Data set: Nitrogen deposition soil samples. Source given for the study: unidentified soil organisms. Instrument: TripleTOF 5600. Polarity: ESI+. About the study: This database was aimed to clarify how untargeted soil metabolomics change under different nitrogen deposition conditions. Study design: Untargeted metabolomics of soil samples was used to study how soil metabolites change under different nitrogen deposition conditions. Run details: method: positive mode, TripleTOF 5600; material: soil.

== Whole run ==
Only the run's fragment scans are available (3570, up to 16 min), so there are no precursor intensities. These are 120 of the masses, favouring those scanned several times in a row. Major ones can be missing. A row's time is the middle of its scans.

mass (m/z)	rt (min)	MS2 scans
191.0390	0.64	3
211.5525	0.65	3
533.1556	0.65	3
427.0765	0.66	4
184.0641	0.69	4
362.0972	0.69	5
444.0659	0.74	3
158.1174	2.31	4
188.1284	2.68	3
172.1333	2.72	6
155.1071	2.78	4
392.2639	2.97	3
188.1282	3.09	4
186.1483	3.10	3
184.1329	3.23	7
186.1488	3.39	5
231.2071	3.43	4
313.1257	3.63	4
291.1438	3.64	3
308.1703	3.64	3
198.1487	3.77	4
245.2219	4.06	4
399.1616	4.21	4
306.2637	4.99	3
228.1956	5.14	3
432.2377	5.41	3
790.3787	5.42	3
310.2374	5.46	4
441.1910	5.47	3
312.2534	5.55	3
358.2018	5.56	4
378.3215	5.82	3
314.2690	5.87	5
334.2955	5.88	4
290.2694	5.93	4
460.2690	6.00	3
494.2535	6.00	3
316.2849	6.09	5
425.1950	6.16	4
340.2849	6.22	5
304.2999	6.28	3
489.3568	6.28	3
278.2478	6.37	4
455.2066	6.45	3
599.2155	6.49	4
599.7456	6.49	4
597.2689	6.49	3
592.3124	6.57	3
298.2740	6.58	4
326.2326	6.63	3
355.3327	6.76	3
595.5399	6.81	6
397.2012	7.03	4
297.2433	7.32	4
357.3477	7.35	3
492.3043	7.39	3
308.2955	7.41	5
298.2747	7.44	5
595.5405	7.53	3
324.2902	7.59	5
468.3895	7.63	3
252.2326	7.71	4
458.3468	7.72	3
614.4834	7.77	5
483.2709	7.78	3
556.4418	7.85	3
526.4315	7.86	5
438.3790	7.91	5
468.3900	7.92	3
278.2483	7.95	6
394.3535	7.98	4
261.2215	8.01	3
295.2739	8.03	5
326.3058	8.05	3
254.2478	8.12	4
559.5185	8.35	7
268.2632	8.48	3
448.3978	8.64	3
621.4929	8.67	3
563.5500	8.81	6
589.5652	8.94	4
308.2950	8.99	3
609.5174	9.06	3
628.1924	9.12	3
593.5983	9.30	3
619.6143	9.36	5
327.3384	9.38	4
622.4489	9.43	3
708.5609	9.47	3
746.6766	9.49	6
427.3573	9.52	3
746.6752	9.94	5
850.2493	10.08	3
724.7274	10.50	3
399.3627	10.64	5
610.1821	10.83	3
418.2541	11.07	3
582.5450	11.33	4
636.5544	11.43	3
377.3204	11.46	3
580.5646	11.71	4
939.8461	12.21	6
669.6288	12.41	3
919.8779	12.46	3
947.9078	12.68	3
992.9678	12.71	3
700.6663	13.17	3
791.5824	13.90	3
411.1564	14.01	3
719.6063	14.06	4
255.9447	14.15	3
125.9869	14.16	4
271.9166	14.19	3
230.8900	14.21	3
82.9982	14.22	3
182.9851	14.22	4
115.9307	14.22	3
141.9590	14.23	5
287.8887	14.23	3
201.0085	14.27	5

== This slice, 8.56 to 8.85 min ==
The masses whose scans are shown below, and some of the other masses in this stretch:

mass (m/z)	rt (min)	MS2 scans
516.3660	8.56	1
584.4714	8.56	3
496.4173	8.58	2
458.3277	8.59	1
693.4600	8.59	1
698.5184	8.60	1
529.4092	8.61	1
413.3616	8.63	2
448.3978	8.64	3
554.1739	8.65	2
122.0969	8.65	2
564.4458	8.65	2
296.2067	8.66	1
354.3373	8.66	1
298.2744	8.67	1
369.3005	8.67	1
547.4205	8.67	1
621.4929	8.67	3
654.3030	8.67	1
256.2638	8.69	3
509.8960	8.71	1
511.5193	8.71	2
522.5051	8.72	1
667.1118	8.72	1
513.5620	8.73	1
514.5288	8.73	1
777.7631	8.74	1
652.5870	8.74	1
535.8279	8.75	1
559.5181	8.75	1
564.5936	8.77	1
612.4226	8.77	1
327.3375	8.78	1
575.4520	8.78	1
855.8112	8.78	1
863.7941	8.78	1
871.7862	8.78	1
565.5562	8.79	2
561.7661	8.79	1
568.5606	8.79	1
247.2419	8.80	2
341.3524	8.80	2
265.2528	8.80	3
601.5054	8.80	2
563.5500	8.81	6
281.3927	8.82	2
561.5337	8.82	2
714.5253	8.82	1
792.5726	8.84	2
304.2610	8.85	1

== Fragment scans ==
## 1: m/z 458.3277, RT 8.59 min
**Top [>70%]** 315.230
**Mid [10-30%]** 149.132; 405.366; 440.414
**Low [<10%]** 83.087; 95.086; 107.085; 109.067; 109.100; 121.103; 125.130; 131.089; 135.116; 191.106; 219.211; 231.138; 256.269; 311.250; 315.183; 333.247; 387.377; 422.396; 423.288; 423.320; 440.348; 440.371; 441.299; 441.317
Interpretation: Best ion formula, uncertain: C28H44NO4+. (p = 0.61).
Ranked candidates for C28H40O4 [M+NH4]+:
0.14 Jiangxienone, CC(C)C(C)C=CC(C)C1CCC2C(=CC(=O)OC3(C)CCC=CC3=O)C(=O)CCC21C
0.86 none of these
Annotated peaks:
441.299: C28H41O4+ loss of NH3
423.288: C28H39O3+ loss of H2O + NH3
315.230: C21H31O2+ loss of C7H13NO2
219.211: C16H27+
191.106: C12H15O2+
149.132: C11H17+
135.116: C10H15+
109.100: C8H13+
107.085: C8H11+
95.086: C7H11+

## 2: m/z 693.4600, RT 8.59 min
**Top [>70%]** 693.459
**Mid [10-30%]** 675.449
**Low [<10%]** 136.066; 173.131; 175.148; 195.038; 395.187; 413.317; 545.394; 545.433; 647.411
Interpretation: Candidate ion formulas, none certain: C38H66N2O7P+ 0.11. Neutral losses: H2O to 675.449.

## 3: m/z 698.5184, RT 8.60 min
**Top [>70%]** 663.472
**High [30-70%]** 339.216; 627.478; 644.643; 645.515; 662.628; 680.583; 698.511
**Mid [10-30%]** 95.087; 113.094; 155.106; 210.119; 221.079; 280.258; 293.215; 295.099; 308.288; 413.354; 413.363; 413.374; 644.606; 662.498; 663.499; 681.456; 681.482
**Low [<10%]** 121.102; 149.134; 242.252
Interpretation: Neutral losses: 2 H2O to 662.498. Low-mass fragments fit 121.102 C9H13+, 95.087 C7H11+.

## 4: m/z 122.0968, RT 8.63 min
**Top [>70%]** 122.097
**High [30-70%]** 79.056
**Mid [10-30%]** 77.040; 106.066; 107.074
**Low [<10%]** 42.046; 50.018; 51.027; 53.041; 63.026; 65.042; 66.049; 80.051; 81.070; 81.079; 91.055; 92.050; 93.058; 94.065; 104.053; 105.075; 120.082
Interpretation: C8H12N+; most likely C8H11N as [M+H]+. No structure assigned. (p = 0.98). Class: Pyridines and derivatives.
Ranked candidates for C8H11N [M+H]+:
0.28 2,4,6-Trimethylpyridine, Cc1cc(C)nc(C)c1
0.06 2,3,6-trimethylpyridine, Cc1ccc(C)c(C)n1
0.04 2,3,5-Trimethylpyridine, Cc1cnc(C)c(C)c1
0.62 none of these
Annotated peaks:
122.097: C8H12N+ (precursor)
106.066: C7H8N+ loss of CH4
94.065: C6H8N+ loss of C2H4
92.050: C6H6N+ loss of C2H6
81.070: C6H9+ loss of C2H3N
80.051: C5H6N+ loss of C3H6
77.040: C6H5+ loss of C2H7N

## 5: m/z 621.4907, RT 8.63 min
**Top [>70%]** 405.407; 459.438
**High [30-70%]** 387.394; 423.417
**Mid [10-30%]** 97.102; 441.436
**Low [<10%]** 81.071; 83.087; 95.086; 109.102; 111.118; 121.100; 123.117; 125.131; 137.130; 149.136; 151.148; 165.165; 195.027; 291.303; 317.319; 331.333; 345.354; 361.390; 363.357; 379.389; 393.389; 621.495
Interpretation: Composition C34H69O9+; not identified further.

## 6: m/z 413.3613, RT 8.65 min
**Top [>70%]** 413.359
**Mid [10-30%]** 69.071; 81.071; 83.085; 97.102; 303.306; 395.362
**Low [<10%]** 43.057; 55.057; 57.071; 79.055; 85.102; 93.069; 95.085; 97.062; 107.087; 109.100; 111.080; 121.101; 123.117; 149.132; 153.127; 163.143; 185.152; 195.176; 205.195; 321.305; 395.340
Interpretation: Composition C25H49O4+; not identified further. (p = 1.00).
Annotated peaks:
413.359: C25H49O4+ (precursor)
303.306: C22H39+
205.195: C15H25+
195.176: C13H23O+
153.127: C10H17O+
149.132: C11H17+
123.117: C9H15+
121.101: C9H13+
111.080: C7H11O+
109.100: C8H13+
107.087: C8H11+
97.102: C7H13+
95.085: C7H11+
93.069: C7H9+
85.102: C6H13+
83.085: C6H11+
81.071: C6H9+
79.055: C6H7+
69.071: C5H9+
57.071: C4H9+

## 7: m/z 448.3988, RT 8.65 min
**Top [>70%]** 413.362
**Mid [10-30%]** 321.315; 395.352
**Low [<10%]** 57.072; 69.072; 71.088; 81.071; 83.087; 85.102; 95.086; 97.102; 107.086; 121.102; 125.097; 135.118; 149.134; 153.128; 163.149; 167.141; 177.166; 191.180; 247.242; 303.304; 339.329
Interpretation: Tentatively the lipid MG 22:0;O (C25H50O5, [M+NH4]+). (p = 0.67).
Annotated peaks:
413.362: C25H49O4+ loss of H2O + NH3
395.352: C25H47O3+ loss of 2 H2O + NH3
321.315: C22H41O+
303.304: C22H39+
135.118: C10H15+
95.086: C7H11+
85.102: C6H13+

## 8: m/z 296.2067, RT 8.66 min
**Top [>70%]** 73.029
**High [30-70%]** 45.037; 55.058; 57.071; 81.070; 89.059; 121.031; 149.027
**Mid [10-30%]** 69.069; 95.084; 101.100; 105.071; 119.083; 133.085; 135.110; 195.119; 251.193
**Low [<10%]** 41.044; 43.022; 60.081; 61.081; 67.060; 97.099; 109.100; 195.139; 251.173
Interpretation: Low-mass fragments fit 105.071 C8H9+, 89.059 C4H9O2+, 81.070 C6H9+, 73.029 C3H5O2+, 69.069 C5H9+, 60.081 C3H10N+, 57.071 C4H9+. Commonly read as 89.059 (polyethylene glycol unit), though other structures fit.

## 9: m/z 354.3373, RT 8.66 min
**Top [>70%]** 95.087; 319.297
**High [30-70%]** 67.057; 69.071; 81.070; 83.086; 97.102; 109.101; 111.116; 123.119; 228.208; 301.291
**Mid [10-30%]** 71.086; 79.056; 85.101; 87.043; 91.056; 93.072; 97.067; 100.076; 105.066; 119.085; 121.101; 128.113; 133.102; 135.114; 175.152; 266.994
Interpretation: C22H44NO2+; most likely C22H43NO2 as [M+H]+. No structure assigned. (p = 0.75).
Annotated peaks:
319.297: C22H39O+ loss of H2O + NH3
301.291: C22H37+ loss of 2 H2O + NH3
133.102: C10H13+
121.101: C9H13+
119.085: C9H11+
111.116: C8H15+
109.101: C8H13+
100.076: C5H10NO+
97.102: C7H13+
87.043: C4H7O2+
85.101: C6H13+
83.086: C6H11+
81.070: C6H9+
71.086: C5H11+
69.071: C5H9+

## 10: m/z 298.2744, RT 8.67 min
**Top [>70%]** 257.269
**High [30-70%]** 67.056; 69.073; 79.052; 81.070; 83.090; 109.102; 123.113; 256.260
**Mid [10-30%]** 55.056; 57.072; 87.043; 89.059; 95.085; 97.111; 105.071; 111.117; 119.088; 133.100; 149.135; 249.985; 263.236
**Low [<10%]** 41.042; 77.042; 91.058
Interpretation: Composition C18H36NO2+; not identified further. Some main peaks are unassigned, so the spectrum may be mixed.

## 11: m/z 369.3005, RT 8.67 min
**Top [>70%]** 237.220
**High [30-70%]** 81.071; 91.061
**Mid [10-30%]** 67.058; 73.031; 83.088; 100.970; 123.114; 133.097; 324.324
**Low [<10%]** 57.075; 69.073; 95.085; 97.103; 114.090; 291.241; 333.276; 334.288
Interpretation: Best ion formula, uncertain: C22H41O4+.

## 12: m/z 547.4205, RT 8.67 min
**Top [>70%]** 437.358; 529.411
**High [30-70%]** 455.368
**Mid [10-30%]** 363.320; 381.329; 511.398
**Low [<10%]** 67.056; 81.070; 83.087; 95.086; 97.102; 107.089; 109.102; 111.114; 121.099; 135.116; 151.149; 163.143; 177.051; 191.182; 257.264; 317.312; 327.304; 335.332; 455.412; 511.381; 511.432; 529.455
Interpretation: Composition C30H59O8+; not identified further. A better scan would help confirm this. Some main peaks are unassigned, so the spectrum may be mixed.

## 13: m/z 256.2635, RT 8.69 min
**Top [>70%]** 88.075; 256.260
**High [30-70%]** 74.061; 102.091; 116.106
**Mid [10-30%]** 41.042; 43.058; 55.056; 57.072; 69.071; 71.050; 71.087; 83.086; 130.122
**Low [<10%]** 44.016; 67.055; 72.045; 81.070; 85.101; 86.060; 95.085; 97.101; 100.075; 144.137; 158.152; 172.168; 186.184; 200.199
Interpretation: Candidate ion formulas, none certain: C16H34NO+ 0.89. Top candidate: [M+H]+ of C16H33NO. Under C16H34NO+: fragment formulas: 186.184 C11H24NO+, 172.168 C10H22NO+, 130.122 C7H16NO+, 116.106 C6H14NO+, 102.091 C5H12NO+, 100.075 C5H10NO+, 97.101 C7H13+, 95.085 C7H11+, 88.075 C4H10NO+, 86.060 C4H8NO+, 85.101 C6H13+, 83.086 C6H11+, 81.070 C6H9+, 74.061 C3H8NO+, 72.045 C3H6NO+, 71.087 C5H11+, 71.050 C4H7O+, 69.071 C5H9+, 67.055 C5H7+.

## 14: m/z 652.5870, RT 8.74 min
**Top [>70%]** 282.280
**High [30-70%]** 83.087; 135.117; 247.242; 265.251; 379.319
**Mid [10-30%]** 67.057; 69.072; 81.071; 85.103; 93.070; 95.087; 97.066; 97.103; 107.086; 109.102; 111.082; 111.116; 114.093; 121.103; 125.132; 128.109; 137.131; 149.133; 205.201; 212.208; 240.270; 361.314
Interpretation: Candidate ion formulas, none certain: C40H78NO5+ 0.75. Under C40H78NO5+: assigned product ions: 379.319 C24H43O3+, 282.280 C18H36NO+, 265.251 C18H33O+, 247.242 C18H31+, 240.270 C16H34N+, 149.133 C11H17+, 135.117 C10H15+, 125.132 C9H17+, 111.116 C8H15+, 109.102 C8H13+, 107.086 C8H11+, 97.103 C7H13+, 97.066 C6H9O+, 93.070 C7H9+, 85.103 C6H13+, 83.087 C6H11+, 81.071 C6H9+.

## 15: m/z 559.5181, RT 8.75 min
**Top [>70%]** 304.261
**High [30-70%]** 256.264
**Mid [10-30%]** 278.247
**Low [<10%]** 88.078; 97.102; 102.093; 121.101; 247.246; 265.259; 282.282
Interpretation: C34H68N2NaO2+; most likely C34H68N2O2 as [M+Na]+. No structure assigned. (p = 0.84). Class: Fatty Acyls. Another ion of the same compound would help confirm this.
Annotated peaks:
282.282: C18H36NO+
256.264: C16H34NO+

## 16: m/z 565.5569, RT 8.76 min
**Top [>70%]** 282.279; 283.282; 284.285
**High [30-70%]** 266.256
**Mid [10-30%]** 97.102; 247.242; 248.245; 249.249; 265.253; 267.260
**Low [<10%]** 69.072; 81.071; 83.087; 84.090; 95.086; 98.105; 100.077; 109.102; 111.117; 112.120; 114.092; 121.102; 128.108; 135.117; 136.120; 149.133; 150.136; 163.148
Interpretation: Best ion formula, uncertain: C36H71N2O2+. What was isolated is the M+2 isotope of that ion.

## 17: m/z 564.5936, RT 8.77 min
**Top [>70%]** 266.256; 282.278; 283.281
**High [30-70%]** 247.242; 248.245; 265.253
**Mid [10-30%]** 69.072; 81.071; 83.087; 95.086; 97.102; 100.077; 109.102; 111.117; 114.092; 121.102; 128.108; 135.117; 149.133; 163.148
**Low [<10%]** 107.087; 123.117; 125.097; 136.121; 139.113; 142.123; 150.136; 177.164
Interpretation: Low-mass fragments fit 163.148 C12H19+, 149.133 C11H17+, 135.117 C10H15+, 123.117 C9H15+, 121.102 C9H13+, 111.117 C8H15+, 109.102 C8H13+, 107.087 C8H11+, 100.077 C5H10NO+, 97.102 C7H13+, 95.086 C7H11+, 83.087 C6H11+, 81.071 C6H9+.

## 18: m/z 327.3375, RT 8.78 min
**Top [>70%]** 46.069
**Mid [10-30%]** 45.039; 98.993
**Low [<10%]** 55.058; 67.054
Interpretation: Best ion formula, uncertain: C20H43N2O+. Some main peaks are unassigned, so the spectrum may be mixed.

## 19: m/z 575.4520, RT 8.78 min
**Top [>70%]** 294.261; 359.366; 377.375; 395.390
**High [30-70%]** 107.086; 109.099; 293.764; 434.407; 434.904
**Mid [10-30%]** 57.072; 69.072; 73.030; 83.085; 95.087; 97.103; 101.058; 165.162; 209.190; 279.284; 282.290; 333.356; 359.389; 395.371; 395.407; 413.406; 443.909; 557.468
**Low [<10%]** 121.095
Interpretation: Best ion formula, uncertain: C32H63O8+. Some main peaks are unassigned, so the spectrum may be mixed.

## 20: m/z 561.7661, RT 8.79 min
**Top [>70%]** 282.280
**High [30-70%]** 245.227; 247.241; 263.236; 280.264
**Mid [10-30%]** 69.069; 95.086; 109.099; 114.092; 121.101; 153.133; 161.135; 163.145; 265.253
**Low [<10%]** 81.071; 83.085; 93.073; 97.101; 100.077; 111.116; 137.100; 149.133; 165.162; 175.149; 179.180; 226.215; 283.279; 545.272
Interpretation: Low-mass fragments fit 149.133 C11H17+, 111.116 C8H15+, 100.077 C5H10NO+, 97.101 C7H13+, 95.086 C7H11+, 83.085 C6H11+, 81.071 C6H9+, 69.069 C5H9+.

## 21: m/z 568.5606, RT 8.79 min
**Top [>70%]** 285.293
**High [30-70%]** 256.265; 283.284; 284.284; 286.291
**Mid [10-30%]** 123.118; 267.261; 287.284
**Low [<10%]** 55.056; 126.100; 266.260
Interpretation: Low-mass fragments fit 123.118 C9H15+, 55.056 C4H7+.

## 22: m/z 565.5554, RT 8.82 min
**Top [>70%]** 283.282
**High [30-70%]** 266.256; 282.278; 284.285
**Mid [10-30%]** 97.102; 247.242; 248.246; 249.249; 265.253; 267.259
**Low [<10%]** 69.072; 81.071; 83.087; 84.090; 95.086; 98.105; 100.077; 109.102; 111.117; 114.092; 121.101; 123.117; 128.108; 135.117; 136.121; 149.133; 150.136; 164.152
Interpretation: The ion at 283.282 would be the monomer if this is a proton-bound dimer. Low-mass fragments fit 149.133 C11H17+, 135.117 C10H15+, 121.101 C9H13+, 111.117 C8H15+, 109.102 C8H13+, 97.102 C7H13+, 95.086 C7H11+, 83.087 C6H11+, 81.071 C6H9+.

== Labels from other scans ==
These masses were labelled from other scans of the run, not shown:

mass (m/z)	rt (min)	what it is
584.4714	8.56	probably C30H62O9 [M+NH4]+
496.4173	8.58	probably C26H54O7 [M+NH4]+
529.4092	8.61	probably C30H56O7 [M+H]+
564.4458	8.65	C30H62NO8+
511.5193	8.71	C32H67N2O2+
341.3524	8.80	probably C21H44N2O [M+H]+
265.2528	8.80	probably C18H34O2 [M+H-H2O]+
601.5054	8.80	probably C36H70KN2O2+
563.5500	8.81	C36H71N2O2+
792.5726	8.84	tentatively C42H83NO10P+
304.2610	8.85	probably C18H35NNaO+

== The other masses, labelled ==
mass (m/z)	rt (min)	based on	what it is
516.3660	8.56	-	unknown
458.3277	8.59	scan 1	tentatively C28H44NO4+
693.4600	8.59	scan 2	unknown
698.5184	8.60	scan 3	unknown
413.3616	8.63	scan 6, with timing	probably [M+H-H2O]+ of the molecule that gives 448.3978 (tentatively MG 22:0;O)
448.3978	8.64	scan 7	tentatively MG 22:0;O, C25H50O5 [M+NH4]+
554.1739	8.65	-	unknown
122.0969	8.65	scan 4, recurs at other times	probably C8H11N [M+H]+ (perhaps background, or a peak's tail)
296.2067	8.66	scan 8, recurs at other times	unknown (perhaps background, or a peak's tail)
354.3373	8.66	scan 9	probably C22H43NO2 [M+H]+
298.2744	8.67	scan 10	probably C18H36NO2+ (the spectrum may be mixed)
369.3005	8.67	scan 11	tentatively C22H41O4+
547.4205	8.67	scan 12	probably C30H59O8+ (the spectrum may be mixed)
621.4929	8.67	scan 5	probably C34H69O9+
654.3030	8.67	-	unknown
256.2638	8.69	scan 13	unknown
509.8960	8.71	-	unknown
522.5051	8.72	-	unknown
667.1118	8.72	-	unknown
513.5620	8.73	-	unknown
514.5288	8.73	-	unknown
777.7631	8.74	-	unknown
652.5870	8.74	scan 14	unknown
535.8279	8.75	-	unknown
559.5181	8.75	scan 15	probably C34H68N2O2 [M+Na]+
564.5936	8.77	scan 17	unknown
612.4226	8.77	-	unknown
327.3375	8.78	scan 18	tentatively C20H43N2O+ (the spectrum may be mixed)
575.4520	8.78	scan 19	tentatively C32H63O8+ (the spectrum may be mixed)
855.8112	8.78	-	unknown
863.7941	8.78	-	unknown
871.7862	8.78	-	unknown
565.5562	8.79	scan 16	perhaps an isotope peak of C36H71N2O2+
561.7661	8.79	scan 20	unknown
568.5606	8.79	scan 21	unknown
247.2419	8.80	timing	probably [M+H-2H2O]+ of the molecule that gives 265.2528 (C18H34O2)
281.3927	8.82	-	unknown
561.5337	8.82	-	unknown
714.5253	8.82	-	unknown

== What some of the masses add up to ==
- At 8.64 min, 2 masses probably come from one molecule, tentatively MG 22:0;O (C25H50O5): 448.3978 [M+NH4]+ and 413.3616 [M+H-H2O]+.
- At 8.80 min, 2 masses probably come from one molecule, C18H34O2: 265.2528 [M+H-H2O]+ and 247.2419 [M+H-2H2O]+.